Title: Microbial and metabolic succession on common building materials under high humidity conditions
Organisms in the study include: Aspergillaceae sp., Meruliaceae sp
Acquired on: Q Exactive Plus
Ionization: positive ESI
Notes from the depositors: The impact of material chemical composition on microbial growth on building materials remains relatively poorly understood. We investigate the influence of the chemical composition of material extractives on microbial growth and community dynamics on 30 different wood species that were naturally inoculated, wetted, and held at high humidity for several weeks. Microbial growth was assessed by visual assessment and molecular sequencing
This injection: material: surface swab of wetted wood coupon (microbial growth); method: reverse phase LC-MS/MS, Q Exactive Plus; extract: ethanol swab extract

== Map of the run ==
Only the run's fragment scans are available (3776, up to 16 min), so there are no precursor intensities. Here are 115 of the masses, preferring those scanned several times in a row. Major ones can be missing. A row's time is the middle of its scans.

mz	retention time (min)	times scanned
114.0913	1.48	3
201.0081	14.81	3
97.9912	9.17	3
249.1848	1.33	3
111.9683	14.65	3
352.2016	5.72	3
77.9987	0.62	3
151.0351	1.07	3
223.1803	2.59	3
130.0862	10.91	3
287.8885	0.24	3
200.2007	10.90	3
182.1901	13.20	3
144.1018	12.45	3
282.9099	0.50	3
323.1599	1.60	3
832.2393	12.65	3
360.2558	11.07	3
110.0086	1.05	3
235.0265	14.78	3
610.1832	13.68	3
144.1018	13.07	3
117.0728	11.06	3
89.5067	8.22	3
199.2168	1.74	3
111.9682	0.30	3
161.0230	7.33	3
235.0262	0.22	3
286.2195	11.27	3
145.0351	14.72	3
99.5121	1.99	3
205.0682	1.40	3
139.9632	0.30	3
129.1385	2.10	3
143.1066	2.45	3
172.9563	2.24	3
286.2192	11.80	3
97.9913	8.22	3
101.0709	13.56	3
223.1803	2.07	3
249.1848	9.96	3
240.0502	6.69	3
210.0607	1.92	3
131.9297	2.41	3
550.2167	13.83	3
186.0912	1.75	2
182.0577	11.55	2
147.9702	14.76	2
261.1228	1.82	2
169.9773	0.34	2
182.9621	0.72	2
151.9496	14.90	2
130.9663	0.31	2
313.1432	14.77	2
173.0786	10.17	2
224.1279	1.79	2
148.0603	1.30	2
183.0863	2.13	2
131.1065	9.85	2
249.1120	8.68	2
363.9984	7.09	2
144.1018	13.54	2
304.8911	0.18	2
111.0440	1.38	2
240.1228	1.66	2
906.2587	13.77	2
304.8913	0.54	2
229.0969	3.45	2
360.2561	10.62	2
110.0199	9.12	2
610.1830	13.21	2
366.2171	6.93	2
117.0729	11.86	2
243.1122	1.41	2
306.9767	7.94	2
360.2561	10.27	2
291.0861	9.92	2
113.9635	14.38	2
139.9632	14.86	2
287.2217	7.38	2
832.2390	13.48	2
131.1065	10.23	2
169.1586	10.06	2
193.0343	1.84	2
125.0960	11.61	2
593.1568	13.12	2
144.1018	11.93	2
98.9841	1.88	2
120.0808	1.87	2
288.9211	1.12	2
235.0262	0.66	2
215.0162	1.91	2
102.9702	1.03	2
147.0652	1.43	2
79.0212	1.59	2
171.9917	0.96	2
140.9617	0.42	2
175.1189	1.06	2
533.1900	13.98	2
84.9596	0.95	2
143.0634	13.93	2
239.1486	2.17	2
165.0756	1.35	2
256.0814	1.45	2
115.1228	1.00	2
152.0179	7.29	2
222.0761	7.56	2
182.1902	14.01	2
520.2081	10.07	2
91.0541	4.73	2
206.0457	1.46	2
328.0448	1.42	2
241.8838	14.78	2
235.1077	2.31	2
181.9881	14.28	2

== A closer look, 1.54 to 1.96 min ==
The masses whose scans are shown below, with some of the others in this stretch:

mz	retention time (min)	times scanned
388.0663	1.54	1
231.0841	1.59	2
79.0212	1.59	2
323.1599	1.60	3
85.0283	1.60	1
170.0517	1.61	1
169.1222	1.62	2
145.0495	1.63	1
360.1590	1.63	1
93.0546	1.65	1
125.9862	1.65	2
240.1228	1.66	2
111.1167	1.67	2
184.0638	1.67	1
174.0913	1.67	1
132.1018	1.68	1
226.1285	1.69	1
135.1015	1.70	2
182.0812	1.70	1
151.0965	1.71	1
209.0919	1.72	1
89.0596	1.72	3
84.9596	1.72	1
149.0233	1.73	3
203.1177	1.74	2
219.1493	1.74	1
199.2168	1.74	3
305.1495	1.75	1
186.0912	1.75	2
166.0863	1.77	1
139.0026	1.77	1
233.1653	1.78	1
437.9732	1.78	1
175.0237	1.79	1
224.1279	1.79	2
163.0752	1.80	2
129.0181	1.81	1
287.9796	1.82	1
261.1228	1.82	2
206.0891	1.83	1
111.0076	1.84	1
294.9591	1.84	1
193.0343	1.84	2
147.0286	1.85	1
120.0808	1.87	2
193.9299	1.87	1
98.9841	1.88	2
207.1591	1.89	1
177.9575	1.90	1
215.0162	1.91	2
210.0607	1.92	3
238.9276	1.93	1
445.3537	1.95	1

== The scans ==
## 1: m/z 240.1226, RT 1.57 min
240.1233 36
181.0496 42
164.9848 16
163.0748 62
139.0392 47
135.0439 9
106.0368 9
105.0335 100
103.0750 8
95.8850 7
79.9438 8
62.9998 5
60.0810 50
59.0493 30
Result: Composition C12H18NO4+; not identified further. (p = 0.94). Class: Carboxylic acids and derivatives.
Annotated peaks: 240.1233 C12H18NO4+ (precursor) | 181.0496 C9H9O4+ (C3H9N lost) | 163.0748 C10H11O2+ (C2H7NO2 lost) | 139.0392 C7H7O3+ | 135.0439 C8H7O2+ | 105.0335 C7H5O+ | 103.0750 C5H11O2+ | 60.0810 C3H10N+ | 59.0493 C3H7O+
Chance of each structure for C12H17NO4 [M]+: 0.36 3-(3,4-dihydroxyphenyl)-2-(trimethylazaniumyl)propanoate, C[N+](C)(C)C(Cc1ccc(O)c(O)c1)C(=O)[O-] | 0.64 not listed

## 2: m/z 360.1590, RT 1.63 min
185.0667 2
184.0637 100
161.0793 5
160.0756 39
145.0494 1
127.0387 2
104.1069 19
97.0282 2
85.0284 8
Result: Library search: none. Formula candidates: C15H26N3O5S+, score 0.39. Small ions: 104.1069 C5H14NO+, 85.0284 C4H5O2+.

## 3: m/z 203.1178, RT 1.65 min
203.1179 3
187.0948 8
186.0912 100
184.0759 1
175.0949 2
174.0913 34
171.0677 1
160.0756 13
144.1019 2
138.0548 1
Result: C12H15N2O+; most likely C12H14N2O as [M+H]+. No structure assigned. (p = 1.00).
Annotated peaks: 203.1179 C12H15N2O+ (precursor) | 186.0912 C12H12NO+ (NH3 lost) | 174.0913 C11H12NO+ (CH3N lost) | 160.0756 C10H10NO+ (C2H5N lost)
Chance of each structure for C12H14N2O [M+H]+: 0.35 Tetrahydroharmol, CC1NCCc2c1[nH]c1cc(O)ccc21 | 0.09 1-methyl-2,3,4,9-tetrahydro-1H-pyrido[3,4-b]indol-6-ol, CC1NCCc2c1[nH]c1ccc(O)cc21 | 0.08 1,2,3,4,5,6-hexahydroazepino[4,5-b]indol-8-ol, Oc1ccc2c3c([nH]c2c1)CCNCC3 | 0.05 1-methyl-2,3,4,9-tetrahydro-1H-pyrido[3,4-b]indol-5-ol, CC1NCCc2c1[nH]c1cccc(O)c21 | 0.43 not listed

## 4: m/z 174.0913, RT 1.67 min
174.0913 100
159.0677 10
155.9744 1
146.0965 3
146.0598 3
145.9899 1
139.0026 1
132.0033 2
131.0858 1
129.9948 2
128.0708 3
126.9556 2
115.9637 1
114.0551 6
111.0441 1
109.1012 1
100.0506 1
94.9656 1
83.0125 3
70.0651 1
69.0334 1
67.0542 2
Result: Composition C11H12NO+; not identified further. Possibly formed in the source.

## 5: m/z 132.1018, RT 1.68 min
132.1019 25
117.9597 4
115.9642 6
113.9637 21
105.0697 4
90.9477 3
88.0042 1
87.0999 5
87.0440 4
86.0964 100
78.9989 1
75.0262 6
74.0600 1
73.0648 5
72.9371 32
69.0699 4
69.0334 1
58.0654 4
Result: C6H14NO2+; most likely C6H13NO2 as [M+H]+. No structure assigned. (p = 0.98). Class: Carboxylic acids and derivatives.
Annotated peaks: 132.1019 C6H14NO2+ (precursor) | 86.0964 C5H12N+ (CH2O2 lost) | 73.0648 C4H9O+ (C2H5NO lost)
Chance of each structure for C6H13NO2 [M+H]+: 0.25 Leucine, CC(C)CC(N)C(=O)O | 0.11 Isoleucine, CCC(C)C(N)C(=O)O | 0.03 Norleucine, CCCCC(N)C(=O)O | 0.61 not listed

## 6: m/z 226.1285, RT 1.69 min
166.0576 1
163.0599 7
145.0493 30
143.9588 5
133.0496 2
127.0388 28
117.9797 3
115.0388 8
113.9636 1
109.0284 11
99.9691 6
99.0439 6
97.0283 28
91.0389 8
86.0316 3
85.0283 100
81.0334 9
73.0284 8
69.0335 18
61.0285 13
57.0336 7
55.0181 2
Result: Composition C8H20NO6+; not identified further. (p = 1.00). Class: Organooxygen compounds.
Annotated peaks: 163.0599 C6H11O5+ | 145.0493 C6H9O4+ | 127.0388 C6H7O3+ | 115.0388 C5H7O3+ | 109.0284 C6H5O2+ | 99.0439 C5H7O2+ | 97.0283 C5H5O2+ | 91.0389 C3H7O3+ | 85.0283 C4H5O2+ | 81.0334 C5H5O+ | 73.0284 C3H5O2+ | 69.0335 C4H5O+ | 61.0285 C2H5O2+ | 57.0336 C3H5O+

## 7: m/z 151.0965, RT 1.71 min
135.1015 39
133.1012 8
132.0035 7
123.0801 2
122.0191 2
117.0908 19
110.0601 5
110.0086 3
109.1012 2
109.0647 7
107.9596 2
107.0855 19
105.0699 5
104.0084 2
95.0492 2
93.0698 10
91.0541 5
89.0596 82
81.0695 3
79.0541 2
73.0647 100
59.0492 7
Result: C6H15O4+; most likely C6H14O4 as [M+H]+. No structure assigned. (p = 0.97).
Annotated peaks: 89.0596 C4H9O2+ (C2H6O2 lost) | 73.0647 C4H9O+ (C2H6O3 lost) | 59.0492 C3H7O+ (C3H8O3 lost)
Chance of each structure for C6H14O4 [M+H]+: 0.37 Triethylene glycol, OCCOCCOCCO | 0.13 1-ethoxy-2-(2-hydroperoxyethoxy)ethane, CCOCCOCCOO | 0.50 not listed

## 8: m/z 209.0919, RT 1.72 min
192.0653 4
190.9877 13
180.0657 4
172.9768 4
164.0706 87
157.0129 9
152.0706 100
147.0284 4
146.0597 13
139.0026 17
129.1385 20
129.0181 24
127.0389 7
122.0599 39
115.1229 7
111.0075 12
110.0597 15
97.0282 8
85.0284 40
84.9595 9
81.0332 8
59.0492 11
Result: C10H13N2O3+; most likely C10H12N2O3 as [M+H]+. No structure assigned. (p = 0.84).
Annotated peaks: 164.0706 C9H10NO2+ (CH3NO lost) | 152.0706 C8H10NO2+ (C2H3NO lost) | 146.0597 C9H8NO+ (CH5NO2 lost) | 127.0389 C6H7O3+ (C4H6N2 lost) | 122.0599 C7H8NO+ (C3H5NO2 lost) | 111.0075 C5H3O3+ (C5H10N2 lost) | 110.0597 C6H8NO+ (C4H5NO2 lost) | 97.0282 C5H5O2+ | 85.0284 C4H5O2+ | 81.0332 C5H5O+ | 59.0492 C3H7O+

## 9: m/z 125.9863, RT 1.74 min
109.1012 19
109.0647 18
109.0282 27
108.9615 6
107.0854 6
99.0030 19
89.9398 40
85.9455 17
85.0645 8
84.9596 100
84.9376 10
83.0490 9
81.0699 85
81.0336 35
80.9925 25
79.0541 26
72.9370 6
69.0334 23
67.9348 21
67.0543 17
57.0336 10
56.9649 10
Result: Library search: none. Formula: undetermined.

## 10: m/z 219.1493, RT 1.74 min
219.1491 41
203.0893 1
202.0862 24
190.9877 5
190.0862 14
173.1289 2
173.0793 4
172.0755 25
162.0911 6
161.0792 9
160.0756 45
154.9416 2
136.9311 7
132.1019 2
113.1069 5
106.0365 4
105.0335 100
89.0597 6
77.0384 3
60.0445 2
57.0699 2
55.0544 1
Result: C13H19N2O+; most likely C13H18N2O as [M+H]+. No structure assigned. (p = 0.90).
Annotated peaks: 219.1491 C13H19N2O+ (precursor) | 162.0911 C10H12NO+ (C3H7N lost) | 160.0756 C10H10NO+ (C3H9N lost) | 113.1069 C6H13N2+ | 105.0335 C7H5O+

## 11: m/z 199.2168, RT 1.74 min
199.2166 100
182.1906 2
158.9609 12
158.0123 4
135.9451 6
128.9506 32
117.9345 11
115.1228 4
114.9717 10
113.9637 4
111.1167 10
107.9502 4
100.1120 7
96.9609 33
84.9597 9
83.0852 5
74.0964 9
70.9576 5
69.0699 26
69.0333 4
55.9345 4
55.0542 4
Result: C12H27N2+; most likely C12H26N2 as [M+H]+. No structure assigned.

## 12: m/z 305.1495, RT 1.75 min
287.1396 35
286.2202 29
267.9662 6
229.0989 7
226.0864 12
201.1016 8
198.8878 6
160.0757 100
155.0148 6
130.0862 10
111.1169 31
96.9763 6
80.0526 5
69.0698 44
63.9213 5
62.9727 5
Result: C16H21N2O4+; most likely C16H20N2O4 as [M+H]+. No structure assigned. (p = 0.76).
Annotated peaks: 287.1396 C16H19N2O3+ (H2O lost) | 226.0864 C14H12NO2+ | 201.1016 C12H13N2O+ | 160.0757 C10H10NO+ | 130.0862 C6H12NO2+ | 111.1169 C8H15+ | 69.0698 C5H9+

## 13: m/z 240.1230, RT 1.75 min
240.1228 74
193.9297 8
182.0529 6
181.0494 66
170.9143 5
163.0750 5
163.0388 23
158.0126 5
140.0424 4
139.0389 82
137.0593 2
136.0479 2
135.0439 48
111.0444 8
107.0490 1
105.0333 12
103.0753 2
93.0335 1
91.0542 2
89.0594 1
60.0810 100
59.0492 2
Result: Composition C12H18NO4+; not identified further. (p = 1.00). Class: Carboxylic acids and derivatives.
Annotated peaks: 240.1228 C12H18NO4+ (precursor) | 181.0494 C9H9O4+ (C3H9N lost) | 163.0750 C10H11O2+ (C2H7NO2 lost) | 163.0388 C9H7O3+ | 139.0389 C7H7O3+ | 135.0439 C8H7O2+ | 111.0444 C6H7O2+ | 105.0333 C7H5O+ | 60.0810 C3H10N+
Chance of each structure for C12H17NO4 [M]+: 0.40 3-(3,4-dihydroxyphenyl)-2-(trimethylazaniumyl)propanoate, C[N+](C)(C)C(Cc1ccc(O)c(O)c1)C(=O)[O-] | 0.60 not listed

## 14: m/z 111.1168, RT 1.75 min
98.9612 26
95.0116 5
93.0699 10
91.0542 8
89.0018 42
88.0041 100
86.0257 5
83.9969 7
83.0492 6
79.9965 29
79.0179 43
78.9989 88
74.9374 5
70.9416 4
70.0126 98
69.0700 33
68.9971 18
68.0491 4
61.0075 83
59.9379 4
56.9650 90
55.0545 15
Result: Composition C8H15+; not identified further. This scan alone may not settle the call. Much of the strong signal is not assigned to this ion.

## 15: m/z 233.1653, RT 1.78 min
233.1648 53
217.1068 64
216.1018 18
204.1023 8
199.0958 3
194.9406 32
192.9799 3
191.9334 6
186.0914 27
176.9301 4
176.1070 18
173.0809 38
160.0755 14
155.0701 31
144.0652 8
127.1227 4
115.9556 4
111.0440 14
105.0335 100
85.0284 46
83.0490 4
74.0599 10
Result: Ion formula probably C14H21N2O+. This spectrum alone may not be enough to confirm it. Much of the strong signal is not assigned to this ion.

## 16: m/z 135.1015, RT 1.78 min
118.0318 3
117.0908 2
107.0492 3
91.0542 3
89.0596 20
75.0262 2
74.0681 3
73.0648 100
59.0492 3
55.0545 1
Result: [M+H]+ of C6H14O3, probably 2-(2-Ethoxyethoxy)ethanol, CCOCCOCCO. (p = 0.80). Class: Organooxygen compounds.
Annotated peaks: 89.0596 C4H9O2+ (C2H6O lost) | 73.0648 C4H9O+ from *CCOCC
Chance of each structure for C6H14O3 [M+H]+: 0.80 2-(2-Ethoxyethoxy)ethanol, CCOCCOCCO | 0.20 not listed

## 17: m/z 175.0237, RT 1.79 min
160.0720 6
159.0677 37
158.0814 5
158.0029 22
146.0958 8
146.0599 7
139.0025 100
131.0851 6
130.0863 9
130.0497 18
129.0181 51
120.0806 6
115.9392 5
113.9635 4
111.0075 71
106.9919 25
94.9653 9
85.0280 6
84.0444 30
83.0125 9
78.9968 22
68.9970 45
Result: Composition C6H7O6+; not identified further. (p = 1.00).
Annotated peaks: 129.0181 C5H5O4+ (CH2O2 lost) | 111.0075 C5H3O3+ (CH2O2 + H2O lost) | 85.0280 C4H5O2+ (C2H2O4 lost) | 83.0125 C4H3O2+ (C2H4O4 lost) | 68.9970 C3HO2+
Chance of each structure: 0.29 Citric acid, O=C(O)CC(O)(CC(=O)O)C(=O)O as [M+H-H2O]+ | 0.17 3,4-dihydroxyhexa-2,4-dienedioic acid, O=C(O)C=C(O)C(O)=CC(=O)O as [M+H]+ | 0.15 Aconitic acid, O=C(O)C=C(CC(=O)O)C(=O)O as [M+H]+ | 0.39 not listed

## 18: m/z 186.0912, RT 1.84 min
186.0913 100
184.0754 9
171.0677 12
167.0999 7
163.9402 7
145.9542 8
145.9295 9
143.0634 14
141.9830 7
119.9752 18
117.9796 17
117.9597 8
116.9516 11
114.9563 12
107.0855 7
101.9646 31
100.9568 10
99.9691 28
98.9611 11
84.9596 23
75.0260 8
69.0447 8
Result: Comes out with scan 3, and together they fit one molecule, C12H14N2O, as [M+H]+ there and [M+H-NH3]+ here. That would make the ion C12H12NO+.

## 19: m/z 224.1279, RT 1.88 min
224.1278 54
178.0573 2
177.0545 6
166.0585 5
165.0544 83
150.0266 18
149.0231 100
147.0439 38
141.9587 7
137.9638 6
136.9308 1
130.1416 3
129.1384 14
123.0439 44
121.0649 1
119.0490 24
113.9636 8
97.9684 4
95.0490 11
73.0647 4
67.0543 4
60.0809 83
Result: Ion formula probably C12H18NO3+. (p = 0.81).
Annotated peaks: 224.1278 C12H18NO3+ (precursor) | 165.0544 C9H9O3+ (C3H9N lost) | 147.0439 C9H7O2+ | 123.0439 C7H7O2+ | 119.0490 C8H7O+ | 95.0490 C6H7O+ | 73.0647 C4H9O+ | 60.0809 C3H10N+

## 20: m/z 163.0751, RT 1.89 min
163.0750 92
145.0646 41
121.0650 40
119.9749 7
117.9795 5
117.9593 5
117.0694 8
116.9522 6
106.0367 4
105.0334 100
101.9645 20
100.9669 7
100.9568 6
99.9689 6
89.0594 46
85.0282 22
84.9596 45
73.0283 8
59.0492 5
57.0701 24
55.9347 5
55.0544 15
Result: C10H11O2+; most likely C10H10O2 as [M+H]+. No structure assigned. (p = 0.80).
Annotated peaks: 163.0750 C10H11O2+ (precursor) | 145.0646 C10H9O+ (H2O lost) | 121.0650 C8H9O+ (C2H2O lost) | 117.0694 C9H9+ (CH2O2 lost) | 105.0334 C7H5O+ (C3H6O lost) | 85.0282 C4H5O2+ (C6H6 lost) | 73.0283 C3H5O2+ (C7H6 lost) | 59.0492 C3H7O+ | 55.0544 C4H7+
Chance of each structure for C10H10O2 [M+H]+: 0.34 Benzoylacetone, CC(=O)CC(=O)c1ccccc1 | 0.66 not listed

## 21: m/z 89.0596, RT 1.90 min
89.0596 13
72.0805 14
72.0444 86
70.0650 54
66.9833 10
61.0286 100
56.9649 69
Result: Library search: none. Formula: undetermined. Precursor loses C2H4 to 61.0286. Small ions: 61.0286 C2H5O2+.

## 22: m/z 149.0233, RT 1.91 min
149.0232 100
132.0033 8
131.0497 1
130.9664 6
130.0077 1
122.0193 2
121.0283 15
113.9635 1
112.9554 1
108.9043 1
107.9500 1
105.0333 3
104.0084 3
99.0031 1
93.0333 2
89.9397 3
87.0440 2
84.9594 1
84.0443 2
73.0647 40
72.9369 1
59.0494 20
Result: Ion formula probably C8H5O3+. This scan alone may not settle the call.

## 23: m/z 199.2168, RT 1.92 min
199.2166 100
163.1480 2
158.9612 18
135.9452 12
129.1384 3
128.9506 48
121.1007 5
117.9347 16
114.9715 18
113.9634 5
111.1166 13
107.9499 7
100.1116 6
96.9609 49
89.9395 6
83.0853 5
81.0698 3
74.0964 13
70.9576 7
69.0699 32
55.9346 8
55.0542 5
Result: C12H27N2+; most likely C12H26N2 as [M+H]+. No structure assigned. Much of the strong signal is not assigned to this ion.

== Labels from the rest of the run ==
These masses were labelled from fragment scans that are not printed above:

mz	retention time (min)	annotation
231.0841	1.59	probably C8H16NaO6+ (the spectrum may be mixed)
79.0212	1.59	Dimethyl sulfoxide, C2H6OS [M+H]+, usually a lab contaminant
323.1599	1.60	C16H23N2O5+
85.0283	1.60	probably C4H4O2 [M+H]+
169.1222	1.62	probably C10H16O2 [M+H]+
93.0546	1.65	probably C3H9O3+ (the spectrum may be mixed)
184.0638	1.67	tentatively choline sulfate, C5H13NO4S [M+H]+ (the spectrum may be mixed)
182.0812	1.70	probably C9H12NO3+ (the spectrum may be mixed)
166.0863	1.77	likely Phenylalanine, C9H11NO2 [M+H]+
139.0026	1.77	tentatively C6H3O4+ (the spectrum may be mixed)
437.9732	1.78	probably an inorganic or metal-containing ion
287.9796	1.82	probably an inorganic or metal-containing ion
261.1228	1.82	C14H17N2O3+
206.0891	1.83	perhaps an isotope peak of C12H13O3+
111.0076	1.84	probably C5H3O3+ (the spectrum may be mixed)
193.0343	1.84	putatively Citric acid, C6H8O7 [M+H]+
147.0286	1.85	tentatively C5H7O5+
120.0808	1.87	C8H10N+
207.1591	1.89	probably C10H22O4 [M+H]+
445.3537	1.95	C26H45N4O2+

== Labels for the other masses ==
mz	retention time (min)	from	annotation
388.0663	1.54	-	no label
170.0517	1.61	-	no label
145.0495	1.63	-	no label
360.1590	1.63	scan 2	no label
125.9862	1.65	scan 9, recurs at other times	no label (perhaps background, or a peak's tail)
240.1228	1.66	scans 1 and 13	C12H18NO4+
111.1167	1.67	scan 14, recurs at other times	probably C8H15+ (the spectrum may be mixed) (perhaps background, or a peak's tail)
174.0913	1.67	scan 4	probably C11H12NO+
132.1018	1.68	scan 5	probably C6H13NO2 [M+H]+
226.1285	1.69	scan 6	C8H20NO6+
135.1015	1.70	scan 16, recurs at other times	likely 2-(2-Ethoxyethoxy)ethanol, C6H14O3 [M+H]+, usually a lab contaminant (perhaps background, or a peak's tail)
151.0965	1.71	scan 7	probably C6H14O4 [M+H]+
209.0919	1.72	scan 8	probably C10H12N2O3 [M+H]+
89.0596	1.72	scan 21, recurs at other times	no label (perhaps background, or a peak's tail)
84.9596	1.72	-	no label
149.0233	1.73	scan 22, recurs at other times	tentatively C8H5O3+ (perhaps background, or a peak's tail)
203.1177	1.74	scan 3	probably C12H14N2O [M+H]+
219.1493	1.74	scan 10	probably C13H18N2O [M+H]+
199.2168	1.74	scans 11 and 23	probably C12H26N2 [M+H]+
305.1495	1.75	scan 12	probably C16H20N2O4 [M+H]+
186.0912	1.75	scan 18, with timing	probably [M+H-NH3]+ of the molecule that gives 203.1177 (C12H14N2O)
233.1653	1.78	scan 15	tentatively C14H21N2O+ (the spectrum may be mixed)
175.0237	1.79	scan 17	C6H7O6+
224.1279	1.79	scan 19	tentatively C12H18NO3+
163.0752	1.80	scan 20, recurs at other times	probably C10H10O2 [M+H]+ (perhaps background, or a peak's tail)
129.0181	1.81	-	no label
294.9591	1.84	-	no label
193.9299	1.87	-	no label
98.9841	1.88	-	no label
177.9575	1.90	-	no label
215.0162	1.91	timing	probably [M+Na]+ of the molecule that gives 193.0343 (putatively Citric acid)
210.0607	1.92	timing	probably [M+NH4]+ of the molecule that gives 193.0343 (putatively Citric acid)
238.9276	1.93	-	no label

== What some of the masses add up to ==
- At 1.74 min, 2 masses probably come from one molecule, C12H14N2O: 203.1177 [M+H]+ and 186.0912 [M+H-NH3]+.
- At 1.84 min, 3 masses probably come from one molecule, putatively Citric acid (C6H8O7): 193.0343 [M+H]+, 215.0162 [M+Na]+ and 210.0607 [M+NH4]+.